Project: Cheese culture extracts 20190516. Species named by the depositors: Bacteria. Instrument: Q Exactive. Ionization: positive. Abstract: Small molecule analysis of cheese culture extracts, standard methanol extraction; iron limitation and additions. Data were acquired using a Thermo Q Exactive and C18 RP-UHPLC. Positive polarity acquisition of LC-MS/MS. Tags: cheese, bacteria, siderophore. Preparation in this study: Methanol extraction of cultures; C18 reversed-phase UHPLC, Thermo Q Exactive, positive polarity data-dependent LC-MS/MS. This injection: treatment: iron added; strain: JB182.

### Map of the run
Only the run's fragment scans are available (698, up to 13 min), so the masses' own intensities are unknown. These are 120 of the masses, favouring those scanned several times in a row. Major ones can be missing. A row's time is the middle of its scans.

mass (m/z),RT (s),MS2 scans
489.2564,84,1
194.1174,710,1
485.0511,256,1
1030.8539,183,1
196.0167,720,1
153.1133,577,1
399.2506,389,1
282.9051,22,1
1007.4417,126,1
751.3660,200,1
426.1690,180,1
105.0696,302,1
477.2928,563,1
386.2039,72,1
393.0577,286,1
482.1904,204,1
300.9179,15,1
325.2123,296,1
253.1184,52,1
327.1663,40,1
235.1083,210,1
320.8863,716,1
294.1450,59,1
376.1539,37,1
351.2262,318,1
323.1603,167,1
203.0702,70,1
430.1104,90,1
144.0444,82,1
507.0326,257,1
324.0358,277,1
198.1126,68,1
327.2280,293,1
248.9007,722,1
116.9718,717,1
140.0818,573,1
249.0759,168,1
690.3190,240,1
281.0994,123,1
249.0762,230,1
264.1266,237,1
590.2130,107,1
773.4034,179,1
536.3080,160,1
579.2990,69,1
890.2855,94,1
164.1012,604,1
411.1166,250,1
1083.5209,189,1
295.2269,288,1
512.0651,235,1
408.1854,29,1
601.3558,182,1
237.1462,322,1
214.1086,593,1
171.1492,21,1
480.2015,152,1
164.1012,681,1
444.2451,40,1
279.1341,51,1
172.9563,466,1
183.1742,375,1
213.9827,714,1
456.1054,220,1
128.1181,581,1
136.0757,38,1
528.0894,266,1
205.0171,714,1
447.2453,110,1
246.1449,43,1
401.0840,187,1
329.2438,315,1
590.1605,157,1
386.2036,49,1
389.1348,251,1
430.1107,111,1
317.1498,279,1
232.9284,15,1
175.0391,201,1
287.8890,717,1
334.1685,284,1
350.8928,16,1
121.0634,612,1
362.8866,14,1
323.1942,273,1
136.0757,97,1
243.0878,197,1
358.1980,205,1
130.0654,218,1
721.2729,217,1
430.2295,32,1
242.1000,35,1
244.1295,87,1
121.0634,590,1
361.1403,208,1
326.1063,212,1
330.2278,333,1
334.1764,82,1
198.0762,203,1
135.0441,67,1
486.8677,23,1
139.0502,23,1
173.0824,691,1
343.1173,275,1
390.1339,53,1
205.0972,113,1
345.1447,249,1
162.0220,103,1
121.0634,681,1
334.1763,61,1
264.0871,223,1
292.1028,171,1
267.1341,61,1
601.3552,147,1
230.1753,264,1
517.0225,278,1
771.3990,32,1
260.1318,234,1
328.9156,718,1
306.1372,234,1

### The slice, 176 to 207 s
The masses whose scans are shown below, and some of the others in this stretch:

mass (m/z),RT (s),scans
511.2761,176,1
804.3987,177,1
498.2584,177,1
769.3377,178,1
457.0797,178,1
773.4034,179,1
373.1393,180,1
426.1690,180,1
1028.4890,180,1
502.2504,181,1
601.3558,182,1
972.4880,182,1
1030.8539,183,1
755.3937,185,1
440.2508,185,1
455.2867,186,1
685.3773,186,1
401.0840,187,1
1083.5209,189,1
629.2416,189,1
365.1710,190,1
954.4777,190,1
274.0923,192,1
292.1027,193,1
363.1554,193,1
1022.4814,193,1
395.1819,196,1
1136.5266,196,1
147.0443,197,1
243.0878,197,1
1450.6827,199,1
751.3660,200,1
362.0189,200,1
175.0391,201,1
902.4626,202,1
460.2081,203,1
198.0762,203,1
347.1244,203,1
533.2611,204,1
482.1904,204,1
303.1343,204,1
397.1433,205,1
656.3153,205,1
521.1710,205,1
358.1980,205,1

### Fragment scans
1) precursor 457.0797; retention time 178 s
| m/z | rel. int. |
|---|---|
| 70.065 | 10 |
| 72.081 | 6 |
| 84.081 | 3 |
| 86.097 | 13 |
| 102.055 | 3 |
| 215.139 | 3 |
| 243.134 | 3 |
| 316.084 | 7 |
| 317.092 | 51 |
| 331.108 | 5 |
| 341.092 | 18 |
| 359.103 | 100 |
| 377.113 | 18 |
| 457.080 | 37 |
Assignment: Mass differences fit HPO3 to 377.113, H3PO4 to 359.103. Low-mass fragments fit 86.097 C5H12N+, 72.081 C4H10N+, 70.065 C4H8N+. Tentative formulas, best first: C22H18ClN2O7+ 0.15. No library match.

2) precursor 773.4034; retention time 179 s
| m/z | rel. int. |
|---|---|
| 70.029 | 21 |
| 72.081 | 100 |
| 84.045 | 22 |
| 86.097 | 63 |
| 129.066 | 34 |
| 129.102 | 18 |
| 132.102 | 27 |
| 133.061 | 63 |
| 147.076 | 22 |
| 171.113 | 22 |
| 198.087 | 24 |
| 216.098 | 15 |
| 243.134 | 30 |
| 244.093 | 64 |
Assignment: C33H57N8O13+; most likely C33H56N8O13 as [M+H]+. No structure assigned. (p = 0.92).
Peak assignments:
70.029: C3H4NO+
72.081: C4H10N+
84.045: C4H6NO+
86.097: C5H12N+
129.066: C5H9N2O2+
129.102: C6H13N2O+
132.102: C6H14NO2+
133.061: C4H9N2O3+
147.076: C5H11N2O3+
171.113: C8H15N2O2+
198.087: C8H12N3O3+
216.098: C8H14N3O4+
243.134: C11H19N2O4+
244.093: C9H14N3O5+

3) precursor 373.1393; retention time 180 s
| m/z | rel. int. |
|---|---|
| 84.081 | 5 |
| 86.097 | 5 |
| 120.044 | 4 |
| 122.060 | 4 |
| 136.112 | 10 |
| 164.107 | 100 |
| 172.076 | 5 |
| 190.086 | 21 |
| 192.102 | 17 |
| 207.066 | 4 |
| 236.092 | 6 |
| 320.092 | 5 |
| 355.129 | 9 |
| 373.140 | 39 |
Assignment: C19H21N2O6+; most likely C19H20N2O6 as [M+H]+. No structure assigned. (p = 0.80).
Candidates for C19H20N2O6 [M+H]+, with the chance of each:
CC(=O)c1c(C)[nH]c(C(=O)C(C)OC(=O)c2ccc(C)c([N+](=O)[O-])c2)c1C, p=7%
CC(=O)c1c(C)[nH]c(C(=O)C(C)OC(=O)c2c(C)cccc2[N+](=O)[O-])c1C, p=6%
CC(=O)c1c(C)[nH]c(C(=O)C(C)OC(=O)c2ccc([N+](=O)[O-])c(C)c2)c1C, p=5%
CC(=O)c1c(C)[nH]c(C(=O)C(C)OC(=O)c2cccc([N+](=O)[O-])c2C)c1C, p=5%
not listed, p=77%
Peak assignments:
84.081: C5H10N+
86.097: C5H12N+
120.044: C7H6NO+
122.060: C7H8NO+
136.112: C9H14N+
164.107: C10H14NO+
172.076: C11H10NO+
190.086: C11H12NO2+ (loss of C8H9NO4)
192.102: C11H14NO2+ (loss of C8H7NO4)
207.066: C11H11O4+ (loss of C8H10N2O2)
236.092: C12H14NO4+ (loss of C7H7NO2)
320.092: C19H14NO4+ (loss of 2 H2O + NH3)
355.129: C19H19N2O5+ (loss of H2O)
373.140: C19H21N2O6+ (precursor)

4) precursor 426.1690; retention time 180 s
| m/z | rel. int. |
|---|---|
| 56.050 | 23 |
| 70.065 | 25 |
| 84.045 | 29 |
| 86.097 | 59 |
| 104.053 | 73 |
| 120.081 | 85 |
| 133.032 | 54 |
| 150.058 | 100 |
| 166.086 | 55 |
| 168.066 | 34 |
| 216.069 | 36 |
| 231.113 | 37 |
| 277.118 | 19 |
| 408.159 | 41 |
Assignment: C19H28N3O6S+; most likely C19H27N3O6S as [M+H]+. No structure assigned. (p = 0.96). Likely class: Carboxylic acids and derivatives.
Candidates for C19H27N3O6S [M+H]+, with the chance of each:
CSCCC(NC(=O)CCC(N)C(=O)NC(Cc1ccccc1)C(=O)O)C(=O)O (in silico), p=21%
not listed, p=79%
Peak assignments:
56.050: C3H6N+
70.065: C4H8N+
84.045: C4H6NO+
86.097: C5H12N+
104.053: C4H10NS+
120.081: C8H10N+
133.032: C5H9O2S+
150.058: C5H12NO2S+
166.086: C9H12NO2+
168.066: C8H10NO3+
216.069: C9H14NO3S+
231.113: C13H15N2O2+ (loss of C6H13NO4S)
277.118: C14H17N2O4+ (loss of C5H11NO2S)
408.159: C19H26N3O5S+ (loss of H2O)

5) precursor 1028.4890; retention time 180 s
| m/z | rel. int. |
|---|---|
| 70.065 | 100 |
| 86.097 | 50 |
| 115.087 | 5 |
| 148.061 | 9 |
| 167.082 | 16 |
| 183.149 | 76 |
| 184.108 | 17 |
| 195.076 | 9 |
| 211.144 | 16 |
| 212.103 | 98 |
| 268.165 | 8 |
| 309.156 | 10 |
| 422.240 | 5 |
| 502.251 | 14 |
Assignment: Low-mass fragments fit 167.082 C8H11N2O2+, 148.061 C5H10NO4+, 115.087 C5H11N2O+, 86.097 C5H12N+, 70.065 C4H8N+. Possible markers: 86.097 (leucine or isoleucine immonium), 70.065 (proline immonium). No confident formula. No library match.

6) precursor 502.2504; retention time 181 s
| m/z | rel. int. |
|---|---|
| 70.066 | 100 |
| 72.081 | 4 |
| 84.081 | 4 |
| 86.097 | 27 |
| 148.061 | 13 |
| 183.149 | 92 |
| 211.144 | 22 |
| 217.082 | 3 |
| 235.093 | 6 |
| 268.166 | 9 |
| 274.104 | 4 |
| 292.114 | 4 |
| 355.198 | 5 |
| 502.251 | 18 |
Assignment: C21H36N5O9+; most likely C21H35N5O9 as [M+H]+. No structure assigned. (p = 1.00). Likely class: Polypeptides.
Candidates for C21H35N5O9 [M+H]+, with the chance of each:
CCC(C)C(NC(=O)C1CCCN1)C(=O)NCC(=O)NC(CO)C(=O)NC(CCC(=O)O)C(=O)O (in silico), p=7%
CC(C)CC(NC(=O)C1CCCN1)C(=O)NCC(=O)NC(CO)C(=O)NC(CCC(=O)O)C(=O)O (in silico), p=3%
not listed, p=90%
Peak assignments:
70.066: C4H8N+
86.097: C5H12N+
148.061: C5H10NO4+
183.149: C10H19N2O+
211.144: C11H19N2O2+
235.093: C8H15N2O6+
268.166: C13H22N3O3+
274.104: C10H16N3O6+
292.114: C10H18N3O7+
502.251: C21H36N5O9+ (precursor)

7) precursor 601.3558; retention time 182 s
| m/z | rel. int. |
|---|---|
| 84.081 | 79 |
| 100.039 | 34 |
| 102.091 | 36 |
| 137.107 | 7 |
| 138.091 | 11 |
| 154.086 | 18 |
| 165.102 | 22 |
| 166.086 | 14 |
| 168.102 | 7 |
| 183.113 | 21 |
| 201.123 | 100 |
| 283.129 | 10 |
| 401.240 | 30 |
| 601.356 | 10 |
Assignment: C27H48N6O9, seen as [M+H]+. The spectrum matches deferrioxamine E, O=C1CCC(=O)N(O)CCCCCNC(=O)CCC(=O)N(O)CCCCCNC(=O)CCC(=O)N(O)CCCCCN1 (MSI level 2). Regioisomers cannot be ruled out by MS2. Belongs to Phenylpropanoids and polyketides / Macrolactams.
Peak assignments:
84.081: C5H10N+
100.039: C4H6NO2+
102.091: C5H12NO+
137.107: C8H13N2+
138.091: C8H12NO+
154.086: C8H12NO2+
165.102: C9H13N2O+
166.086: C9H12NO2+
168.102: C9H14NO2+
183.113: C9H15N2O2+
201.123: C9H17N2O3+
283.129: C13H19N2O5+
401.240: C18H33N4O6+
601.356: C27H49N6O9+ (precursor)

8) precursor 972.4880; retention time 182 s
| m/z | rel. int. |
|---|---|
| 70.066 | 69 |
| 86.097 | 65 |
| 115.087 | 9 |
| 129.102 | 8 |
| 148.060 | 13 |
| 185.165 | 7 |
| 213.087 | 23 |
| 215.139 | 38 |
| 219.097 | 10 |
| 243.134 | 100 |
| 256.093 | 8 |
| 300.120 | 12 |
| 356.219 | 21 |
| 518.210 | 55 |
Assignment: Low-mass fragments fit 148.060 C5H10NO4+, 129.102 C6H13N2O+, 115.087 C5H11N2O+, 86.097 C5H12N+, 70.066 C4H8N+. Possible markers: 86.097 (leucine or isoleucine immonium), 70.066 (proline immonium). No confident formula. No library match.

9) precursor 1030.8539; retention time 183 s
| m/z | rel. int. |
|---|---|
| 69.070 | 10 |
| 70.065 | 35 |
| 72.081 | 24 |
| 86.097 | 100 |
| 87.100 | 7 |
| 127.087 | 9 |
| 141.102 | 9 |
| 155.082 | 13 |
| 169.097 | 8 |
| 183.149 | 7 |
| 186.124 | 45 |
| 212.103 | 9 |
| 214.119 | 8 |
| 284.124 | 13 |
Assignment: Low-mass fragments fit 169.097 C8H13N2O2+, 155.082 C7H11N2O2+, 141.102 C7H13N2O+, 127.087 C6H11N2O+, 86.097 C5H12N+, 72.081 C4H10N+, 70.065 C4H8N+, 69.070 C5H9+. Possible markers: 86.097 (leucine or isoleucine immonium), 70.065 (proline immonium). No confident formula. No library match.

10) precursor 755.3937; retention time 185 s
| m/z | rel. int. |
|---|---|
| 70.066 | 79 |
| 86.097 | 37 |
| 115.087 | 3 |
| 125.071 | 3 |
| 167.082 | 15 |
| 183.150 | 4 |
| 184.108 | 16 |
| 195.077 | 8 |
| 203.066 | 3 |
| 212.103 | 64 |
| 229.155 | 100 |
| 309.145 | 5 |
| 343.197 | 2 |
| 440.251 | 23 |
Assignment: C33H55N8O12+; most likely C33H54N8O12 as [M+H]+. No structure assigned. (p = 0.99). Likely class: Peptidomimetics.
Candidates for C33H54N8O12 [M+H]+, with the chance of each:
CCC(C)C(NC(=O)C1CCCN1C(=O)C(CC(N)=O)NC(=O)C1CCCN1C(=O)C(NC(=O)C(CC(=O)O)NC(=O)C(N)CO)C(C)CC)C(=O)O (in silico), p=10%
not listed, p=90%
Peak assignments:
70.066: C4H8N+
86.097: C5H12N+
167.082: C8H11N2O2+
183.150: C10H19N2O+
184.108: C8H14N3O2+
195.077: C9H11N2O3+
212.103: C9H14N3O3+
229.155: C11H21N2O3+
309.145: C15H21N2O5+

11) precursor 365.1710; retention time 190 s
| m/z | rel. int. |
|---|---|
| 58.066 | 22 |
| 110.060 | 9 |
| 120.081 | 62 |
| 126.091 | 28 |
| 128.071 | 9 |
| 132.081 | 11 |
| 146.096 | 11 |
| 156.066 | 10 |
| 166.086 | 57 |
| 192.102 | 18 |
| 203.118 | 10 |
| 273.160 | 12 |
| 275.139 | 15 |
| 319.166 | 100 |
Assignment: C18H25N2O6+; most likely C18H24N2O6 as [M+H]+. No structure assigned. (p = 0.93). Likely class: Carboxylic acids and derivatives.
Peak assignments:
58.066: C3H8N+
110.060: C6H8NO+
120.081: C8H10N+
126.091: C7H12NO+
128.071: C6H10NO2+
132.081: C9H10N+
146.096: C10H12N+
156.066: C7H10NO3+
166.086: C9H12NO2+ (loss of C9H13NO4)
192.102: C11H14NO2+ (loss of C7H11NO4)
203.118: C12H15N2O+ (loss of C6H10O5)
273.160: C16H21N2O2+ (loss of C2H4O4)
275.139: C15H19N2O3+ (loss of C3H6O3)
319.166: C17H23N2O4+ (loss of CH2O2)

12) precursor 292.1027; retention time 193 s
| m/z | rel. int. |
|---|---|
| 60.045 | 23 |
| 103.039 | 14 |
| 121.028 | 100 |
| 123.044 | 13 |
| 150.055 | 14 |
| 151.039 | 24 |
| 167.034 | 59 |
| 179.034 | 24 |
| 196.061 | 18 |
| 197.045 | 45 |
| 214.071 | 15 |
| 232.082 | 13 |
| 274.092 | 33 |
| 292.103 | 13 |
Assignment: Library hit: N-acetylneuraminate; C11H19NO9; [M+H-H2O]+; CC(=O)NC1C(O)CC(O)(C(=O)O)OC1C(O)C(O)CO. Compound class: Organic oxygen compounds / Organooxygen compounds.
Peak assignments:
60.045: C2H6NO+
103.039: C4H7O3+ (loss of C7H11NO5)
121.028: C7H5O2+
123.044: C7H7O2+ (loss of C4H11NO6)
150.055: C8H8NO2+
151.039: C8H7O3+
167.034: C8H7O4+
179.034: C9H7O4+
196.061: C9H10NO4+
197.045: C9H9O5+
214.071: C9H12NO5+ (loss of C2H6O3)
232.082: C9H14NO6+ (loss of C2H4O2)
274.092: C11H16NO7+ (loss of H2O)
292.103: C11H18NO8+ (precursor)

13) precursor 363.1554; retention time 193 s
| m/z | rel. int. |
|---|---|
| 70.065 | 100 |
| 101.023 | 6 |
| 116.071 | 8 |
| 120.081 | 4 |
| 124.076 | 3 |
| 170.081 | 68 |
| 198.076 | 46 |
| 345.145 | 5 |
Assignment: C18H23N2O6+; most likely C18H22N2O6 as [M+H]+. No structure assigned. (p = 1.00). Likely class: Carboxylic acids and derivatives.
Candidates for C18H22N2O6 [M+H]+, with the chance of each:
O=C(O)CCC(=O)N1CCCC1C(=O)NC(Cc1ccccc1)C(=O)O (in silico), p=19%
O=C(O)CCC(=O)NC(Cc1ccccc1)C(=O)N1CCCC1C(=O)O (in silico), p=3%
not listed, p=78%
Peak assignments:
70.065: C4H8N+
101.023: C4H5O3+
116.071: C5H10NO2+
120.081: C8H10N+
170.081: C8H12NO3+ (loss of C10H11NO3)
198.076: C9H12NO4+ (loss of C9H11NO2)
345.145: C18H21N2O5+ (loss of H2O)

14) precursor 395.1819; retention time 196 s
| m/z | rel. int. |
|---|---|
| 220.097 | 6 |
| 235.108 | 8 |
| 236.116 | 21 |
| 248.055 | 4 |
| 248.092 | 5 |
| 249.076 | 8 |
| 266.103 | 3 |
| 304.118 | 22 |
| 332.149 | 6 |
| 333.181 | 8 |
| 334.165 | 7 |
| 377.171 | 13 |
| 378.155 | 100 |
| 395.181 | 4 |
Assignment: Tentative composition C19H27N2O7+. (p = 0.84).
Peak assignments:
220.097: C12H14NO3+ (loss of C7H13NO4)
235.108: C12H15N2O3+ (loss of C7H12O4)
236.116: C12H16N2O3+•
248.092: C13H14NO4+ (loss of C6H13NO3)
249.076: C13H13O5+ (loss of C6H14N2O2)
304.118: C16H18NO5+ (loss of C3H9NO2)
332.149: C18H22NO5+ (loss of CH5NO2)
333.181: C18H25N2O4+ (loss of CH2O3)
334.165: C18H24NO5+ (loss of CH3NO2)
377.171: C19H25N2O6+ (loss of H2O)
378.155: C19H24NO7+ (loss of NH3)
395.181: C19H27N2O7+ (precursor)

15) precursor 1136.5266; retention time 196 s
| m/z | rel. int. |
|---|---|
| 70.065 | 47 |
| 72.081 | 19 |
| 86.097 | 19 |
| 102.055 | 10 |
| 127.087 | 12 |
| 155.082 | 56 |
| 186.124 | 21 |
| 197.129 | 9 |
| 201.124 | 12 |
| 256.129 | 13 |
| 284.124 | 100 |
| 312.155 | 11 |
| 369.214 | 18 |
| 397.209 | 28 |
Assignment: Low-mass fragments fit 155.082 C7H11N2O2+, 127.087 C6H11N2O+, 102.055 C4H8NO2+, 86.097 C5H12N+, 72.081 C4H10N+, 70.065 C4H8N+. Possible markers: 86.097 (leucine or isoleucine immonium), 70.065 (proline immonium). No confident formula. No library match.

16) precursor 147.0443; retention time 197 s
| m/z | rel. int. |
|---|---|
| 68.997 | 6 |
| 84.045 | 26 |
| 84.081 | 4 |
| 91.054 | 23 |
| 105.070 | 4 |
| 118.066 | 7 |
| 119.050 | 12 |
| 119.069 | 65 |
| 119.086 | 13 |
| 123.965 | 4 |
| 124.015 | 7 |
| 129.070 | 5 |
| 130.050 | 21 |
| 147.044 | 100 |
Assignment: Ion formula C9H7O2+; adduct and structure open.

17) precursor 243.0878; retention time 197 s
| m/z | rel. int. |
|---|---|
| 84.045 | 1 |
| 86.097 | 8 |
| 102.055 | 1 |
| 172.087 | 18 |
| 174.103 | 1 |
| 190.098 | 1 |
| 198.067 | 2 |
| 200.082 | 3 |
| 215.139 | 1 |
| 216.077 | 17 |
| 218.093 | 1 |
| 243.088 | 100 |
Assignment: Neutral formula C12H10N4O2 ([M+H]+); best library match lumichrome, SMILES n1c2cc(C)c(C)cc2nc2nc(O)nc(O)c12. Belongs to Pteridines and derivatives.
Peak assignments:
172.087: C10H10N3+ (loss of C2HNO2)
198.067: C11H8N3O+ (loss of CH3NO)
200.082: C11H10N3O+ (loss of HNCO)
216.077: C11H10N3O2+ (loss of HCN)
243.088: C12H11N4O2+ (precursor)

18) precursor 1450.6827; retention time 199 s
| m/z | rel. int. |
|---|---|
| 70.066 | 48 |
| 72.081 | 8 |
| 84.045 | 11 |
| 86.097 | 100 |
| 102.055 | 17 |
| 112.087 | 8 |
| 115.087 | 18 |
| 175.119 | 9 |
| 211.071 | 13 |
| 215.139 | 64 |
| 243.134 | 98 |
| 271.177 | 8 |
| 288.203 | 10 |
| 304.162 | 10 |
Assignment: Low-mass fragments fit 115.087 C5H11N2O+, 112.087 C5H10N3+, 102.055 C4H8NO2+, 86.097 C5H12N+, 84.045 C4H6NO+, 72.081 C4H10N+, 70.066 C4H8N+. Possible markers: 86.097 (leucine or isoleucine immonium), 70.066 (proline immonium). No confident formula. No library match.

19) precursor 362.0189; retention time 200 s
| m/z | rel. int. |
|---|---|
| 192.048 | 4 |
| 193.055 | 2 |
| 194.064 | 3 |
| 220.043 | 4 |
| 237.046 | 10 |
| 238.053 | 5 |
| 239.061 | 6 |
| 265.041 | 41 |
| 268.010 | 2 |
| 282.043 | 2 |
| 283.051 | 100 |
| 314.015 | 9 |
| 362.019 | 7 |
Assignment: Tentative formulas, best first: C16H13ClN3OS2+ 0.14. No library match.

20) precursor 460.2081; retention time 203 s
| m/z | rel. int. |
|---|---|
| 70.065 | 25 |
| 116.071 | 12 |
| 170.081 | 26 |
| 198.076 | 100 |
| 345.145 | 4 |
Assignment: C23H30N3O7+; most likely C23H29N3O7 as [M+H]+. No structure assigned. (p = 1.00). Likely class: Polypeptides.
Candidates for C23H29N3O7 [M+H]+, with the chance of each:
O=C(O)CCC(=O)N1CCCC1C(=O)NC(Cc1ccccc1)C(=O)N1CCCC1C(=O)O (in silico), p=19%
not listed, p=81%
Peak assignments:
70.065: C4H8N+
116.071: C5H10NO2+
170.081: C8H12NO3+
198.076: C9H12NO4+
345.145: C18H21N2O5+ (loss of C5H9NO2)

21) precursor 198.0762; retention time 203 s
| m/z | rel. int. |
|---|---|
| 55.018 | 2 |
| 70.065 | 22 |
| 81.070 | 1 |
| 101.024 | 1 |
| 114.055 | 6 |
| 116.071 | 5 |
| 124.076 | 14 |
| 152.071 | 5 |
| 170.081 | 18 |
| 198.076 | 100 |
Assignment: Ion formula C9H12NO4+; adduct and structure open. (p = 1.00). Likely class: Carboxylic acids and derivatives.
Peak assignments:
55.018: C3H3O+ (loss of C6H9NO3)
70.065: C4H8N+ (loss of C5H4O4)
101.024: C4H5O3+ (loss of C5H7NO)
114.055: C5H8NO2+ (loss of C4H4O2)
116.071: C5H10NO2+ (loss of C4H2O2)
124.076: C7H10NO+ (loss of C2H2O3)
152.071: C8H10NO2+ (loss of CH2O2)
170.081: C8H12NO3+ (loss of CO)
198.076: C9H12NO4+ (precursor)

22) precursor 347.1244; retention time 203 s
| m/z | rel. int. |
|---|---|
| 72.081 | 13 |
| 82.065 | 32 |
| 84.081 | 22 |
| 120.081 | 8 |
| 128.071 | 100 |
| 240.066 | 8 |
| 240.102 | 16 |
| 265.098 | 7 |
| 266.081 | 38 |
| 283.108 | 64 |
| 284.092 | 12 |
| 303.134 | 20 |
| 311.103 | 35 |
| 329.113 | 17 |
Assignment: C17H19N2O6+; most likely C17H18N2O6 as [M+H]+. No structure assigned. (p = 0.71).
Peak assignments:
72.081: C4H10N+
82.065: C5H8N+
84.081: C5H10N+
120.081: C8H10N+
128.071: C6H10NO2+
240.066: C14H10NO3+ (loss of C3H9NO3)
240.102: C15H14NO2+ (loss of C2H5NO4)
265.098: C16H13N2O2+
266.081: C16H12NO3+
283.108: C16H15N2O3+ (loss of CH2O2 + H2O)
284.092: C16H14NO4+ (loss of CH5NO2)
303.134: C16H19N2O4+ (loss of CO2)
311.103: C17H15N2O4+ (loss of 2 H2O)
329.113: C17H17N2O5+ (loss of H2O)

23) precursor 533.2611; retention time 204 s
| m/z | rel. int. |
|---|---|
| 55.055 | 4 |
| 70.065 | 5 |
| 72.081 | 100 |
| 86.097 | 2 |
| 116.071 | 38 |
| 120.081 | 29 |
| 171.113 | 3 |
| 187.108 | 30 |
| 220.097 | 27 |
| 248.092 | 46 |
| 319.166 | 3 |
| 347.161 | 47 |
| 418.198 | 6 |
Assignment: C26H37N4O8+; most likely C26H36N4O8 as [M+H]+. No structure assigned. (p = 1.00). Likely class: Polypeptides.
Candidates for C26H36N4O8 [M+H]+, with the chance of each:
CC(NC(=O)C(NC(=O)C(Cc1ccccc1)NC(=O)CCC(=O)O)C(C)C)C(=O)N1CCCC1C(=O)O (in silico), p=21%
not listed, p=79%
Peak assignments:
70.065: C4H8N+
72.081: C4H10N+
116.071: C5H10NO2+
120.081: C8H10N+
187.108: C8H15N2O3+
220.097: C12H14NO3+
248.092: C13H14NO4+
347.161: C18H23N2O5+ (loss of C8H14N2O3)
418.198: C21H28N3O6+ (loss of C5H9NO2)

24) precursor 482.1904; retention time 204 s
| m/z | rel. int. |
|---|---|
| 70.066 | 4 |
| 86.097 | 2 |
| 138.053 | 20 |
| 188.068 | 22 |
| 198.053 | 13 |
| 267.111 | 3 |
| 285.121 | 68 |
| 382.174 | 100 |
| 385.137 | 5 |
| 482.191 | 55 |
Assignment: Comes out with scan 20, and together they fit one molecule, C23H29N3O7, as [M+H]+ there and [M+Na]+ here. The ion is then C23H29N3NaO7+.
Candidates for C23H29N3O7 [M+Na]+, with the chance of each:
O=C(O)CCC(=O)N1CCCC1C(=O)NC(Cc1ccccc1)C(=O)N1CCCC1C(=O)O (in silico), p=17%
not listed, p=83%
Peak assignments:
138.053: C5H9NNaO2+
188.068: C9H11NNaO2+
198.053: C10H9NNaO2+
285.121: C14H18N2NaO3+ (loss of C9H11NO4)
382.174: C19H25N3NaO4+ (loss of C4H4O3)
385.137: C18H22N2NaO6+ (loss of C5H7NO)
482.191: C23H29N3NaO7+ (precursor)

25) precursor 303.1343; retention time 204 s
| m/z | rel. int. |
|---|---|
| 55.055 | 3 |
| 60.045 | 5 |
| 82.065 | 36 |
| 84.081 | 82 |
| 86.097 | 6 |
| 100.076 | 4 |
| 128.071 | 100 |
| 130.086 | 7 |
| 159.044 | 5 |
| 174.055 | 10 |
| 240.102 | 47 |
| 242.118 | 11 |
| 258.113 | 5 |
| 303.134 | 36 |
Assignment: Ion formula C16H19N2O4+; adduct and structure open. (p = 0.98).
Peak assignments:
60.045: C2H6NO+
82.065: C5H8N+
84.081: C5H10N+
86.097: C5H12N+
128.071: C6H10NO2+ (loss of C10H9NO2)
130.086: C6H12NO2+ (loss of C10H7NO2)
159.044: C10H7O2+ (loss of C6H12N2O2)
174.055: C10H8NO2+ (loss of C6H11NO2)
240.102: C15H14NO2+ (loss of CH5NO2)
242.118: C15H16NO2+ (loss of CH3NO2)
258.113: C15H16NO3+ (loss of CH3NO)
303.134: C16H19N2O4+ (precursor)

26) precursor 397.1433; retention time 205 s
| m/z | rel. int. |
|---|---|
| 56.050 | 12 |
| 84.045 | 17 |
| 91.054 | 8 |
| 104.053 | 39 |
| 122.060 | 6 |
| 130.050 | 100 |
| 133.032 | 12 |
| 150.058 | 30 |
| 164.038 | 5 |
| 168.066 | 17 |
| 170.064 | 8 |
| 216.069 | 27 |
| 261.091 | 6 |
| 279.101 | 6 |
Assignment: Tentative composition C18H25N2O6S+. (p = 0.55). Likely class: Carboxylic acids and derivatives.
Peak assignments:
56.050: C3H6N+
84.045: C4H6NO+
91.054: C7H7+
104.053: C4H10NS+
122.060: C7H8NO+
130.050: C5H8NO3+
133.032: C5H9O2S+
150.058: C5H12NO2S+
164.038: C5H10NO3S+
168.066: C8H10NO3+
170.064: C8H12NOS+
216.069: C9H14NO3S+ (loss of C9H11NO3)
261.091: C10H17N2O4S+ (loss of C8H8O2)
279.101: C10H19N2O5S+ (loss of C8H6O)

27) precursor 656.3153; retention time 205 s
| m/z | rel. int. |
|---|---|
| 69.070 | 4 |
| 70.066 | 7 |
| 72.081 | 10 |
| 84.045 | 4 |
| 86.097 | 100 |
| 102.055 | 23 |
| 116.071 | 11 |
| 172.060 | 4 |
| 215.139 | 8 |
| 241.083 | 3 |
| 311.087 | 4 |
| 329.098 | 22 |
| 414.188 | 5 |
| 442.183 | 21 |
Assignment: C29H46N5O12+; most likely C29H45N5O12 as [M+H]+. No structure assigned. (p = 0.76).
Peak assignments:
69.070: C5H9+
70.066: C4H8N+
72.081: C4H10N+
84.045: C4H6NO+
86.097: C5H12N+
102.055: C4H8NO2+
116.071: C5H10NO2+
215.139: C10H19N2O3+
329.098: C13H17N2O8+
414.188: C18H28N3O8+
442.183: C19H28N3O9+

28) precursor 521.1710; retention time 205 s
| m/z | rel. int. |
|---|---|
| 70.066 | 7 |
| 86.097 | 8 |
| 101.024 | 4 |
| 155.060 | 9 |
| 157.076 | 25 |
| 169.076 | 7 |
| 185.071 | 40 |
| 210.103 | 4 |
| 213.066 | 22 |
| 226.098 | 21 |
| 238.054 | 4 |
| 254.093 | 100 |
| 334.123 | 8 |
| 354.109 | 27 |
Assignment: Low-mass fragments fit 157.076 C10H9N2+, 86.097 C5H12N+, 70.066 C4H8N+. No confident formula. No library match.

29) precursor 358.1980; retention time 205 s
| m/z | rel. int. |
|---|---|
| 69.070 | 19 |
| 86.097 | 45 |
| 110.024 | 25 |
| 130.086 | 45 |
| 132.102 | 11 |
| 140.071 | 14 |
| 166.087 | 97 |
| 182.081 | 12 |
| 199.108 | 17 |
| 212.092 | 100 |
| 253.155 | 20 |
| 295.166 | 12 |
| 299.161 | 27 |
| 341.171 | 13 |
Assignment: C16H28N3O6+; most likely C16H27N3O6 as [M+H]+. No structure assigned. (p = 0.96). Likely class: Carboxylic acids and derivatives.
Peak assignments:
69.070: C5H9+
86.097: C5H12N+
110.024: C5H4NO2+
130.086: C6H12NO2+
132.102: C6H14NO2+
140.071: C7H10NO2+
166.087: C9H12NO2+ (loss of C7H16N2O4)
182.081: C9H12NO3+ (loss of C7H16N2O3)
199.108: C9H15N2O3+ (loss of C7H13NO3)
212.092: C10H14NO4+ (loss of C6H14N2O2)
253.155: C13H21N2O3+ (loss of C3H7NO3)
295.166: C15H23N2O4+ (loss of CH5NO2)
299.161: C14H23N2O5+ (loss of C2H5NO)
341.171: C16H25N2O6+ (loss of NH3)

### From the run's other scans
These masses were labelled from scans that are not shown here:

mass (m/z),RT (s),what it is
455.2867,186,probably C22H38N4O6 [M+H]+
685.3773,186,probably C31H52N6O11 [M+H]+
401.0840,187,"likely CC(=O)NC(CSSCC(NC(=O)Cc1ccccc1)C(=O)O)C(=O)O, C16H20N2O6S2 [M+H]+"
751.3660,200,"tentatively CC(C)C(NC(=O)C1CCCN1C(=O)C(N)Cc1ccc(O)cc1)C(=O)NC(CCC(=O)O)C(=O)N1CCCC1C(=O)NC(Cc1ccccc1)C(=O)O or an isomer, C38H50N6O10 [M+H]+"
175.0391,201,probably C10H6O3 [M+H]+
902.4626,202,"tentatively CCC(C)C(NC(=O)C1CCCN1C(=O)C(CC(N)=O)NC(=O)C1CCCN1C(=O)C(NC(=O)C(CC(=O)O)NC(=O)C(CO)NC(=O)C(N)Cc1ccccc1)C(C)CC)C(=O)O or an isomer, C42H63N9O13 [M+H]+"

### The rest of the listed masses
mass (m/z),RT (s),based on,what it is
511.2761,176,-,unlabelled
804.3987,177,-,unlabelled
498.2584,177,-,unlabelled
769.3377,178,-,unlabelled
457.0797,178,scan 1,unlabelled
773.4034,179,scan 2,probably C33H56N8O13 [M+H]+
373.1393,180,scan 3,probably C19H20N2O6 [M+H]+
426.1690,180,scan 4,probably C19H27N3O6S [M+H]+
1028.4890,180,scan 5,unlabelled
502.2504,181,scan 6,probably C21H35N5O9 [M+H]+
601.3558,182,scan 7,"putatively deferrioxamine E, C27H48N6O9 [M+H]+"
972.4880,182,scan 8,unlabelled
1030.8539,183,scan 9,unlabelled
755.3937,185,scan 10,probably C33H54N8O12 [M+H]+
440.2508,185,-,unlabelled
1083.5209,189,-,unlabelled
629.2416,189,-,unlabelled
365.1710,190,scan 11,probably C18H24N2O6 [M+H]+
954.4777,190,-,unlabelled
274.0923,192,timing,probably [M+H-2H2O]+ of the molecule that gives 292.1027 (putatively N-acetylneuraminate)
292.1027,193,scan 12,"putatively N-acetylneuraminate, C11H19NO9 [M+H-H2O]+"
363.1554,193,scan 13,probably C18H22N2O6 [M+H]+
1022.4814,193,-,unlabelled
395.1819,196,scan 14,tentatively C19H27N2O7+
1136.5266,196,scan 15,unlabelled
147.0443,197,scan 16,probably C9H7O2+
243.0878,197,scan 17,"putatively lumichrome, C12H10N4O2 [M+H]+"
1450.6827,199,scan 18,unlabelled
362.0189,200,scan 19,unlabelled
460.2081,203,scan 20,probably C23H29N3O7 [M+H]+
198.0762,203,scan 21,C9H12NO4+
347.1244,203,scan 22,probably C17H18N2O6 [M+H]+
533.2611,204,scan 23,probably C26H36N4O8 [M+H]+
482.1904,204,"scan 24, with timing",probably [M+Na]+ of the molecule that gives 460.2081 (C23H29N3O7)
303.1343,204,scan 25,C16H19N2O4+
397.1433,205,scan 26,tentatively C18H25N2O6S+
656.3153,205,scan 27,probably C29H45N5O12 [M+H]+
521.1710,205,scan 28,unlabelled
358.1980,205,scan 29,probably C16H27N3O6 [M+H]+

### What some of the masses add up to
- At 193 s, 2 masses probably come from one molecule, putatively N-acetylneuraminate (C11H19NO9): 292.1027 [M+H-H2O]+ and 274.0923 [M+H-2H2O]+.
- At 203 s, 2 masses probably come from one molecule, C23H29N3O7: 460.2081 [M+H]+ and 482.1904 [M+Na]+.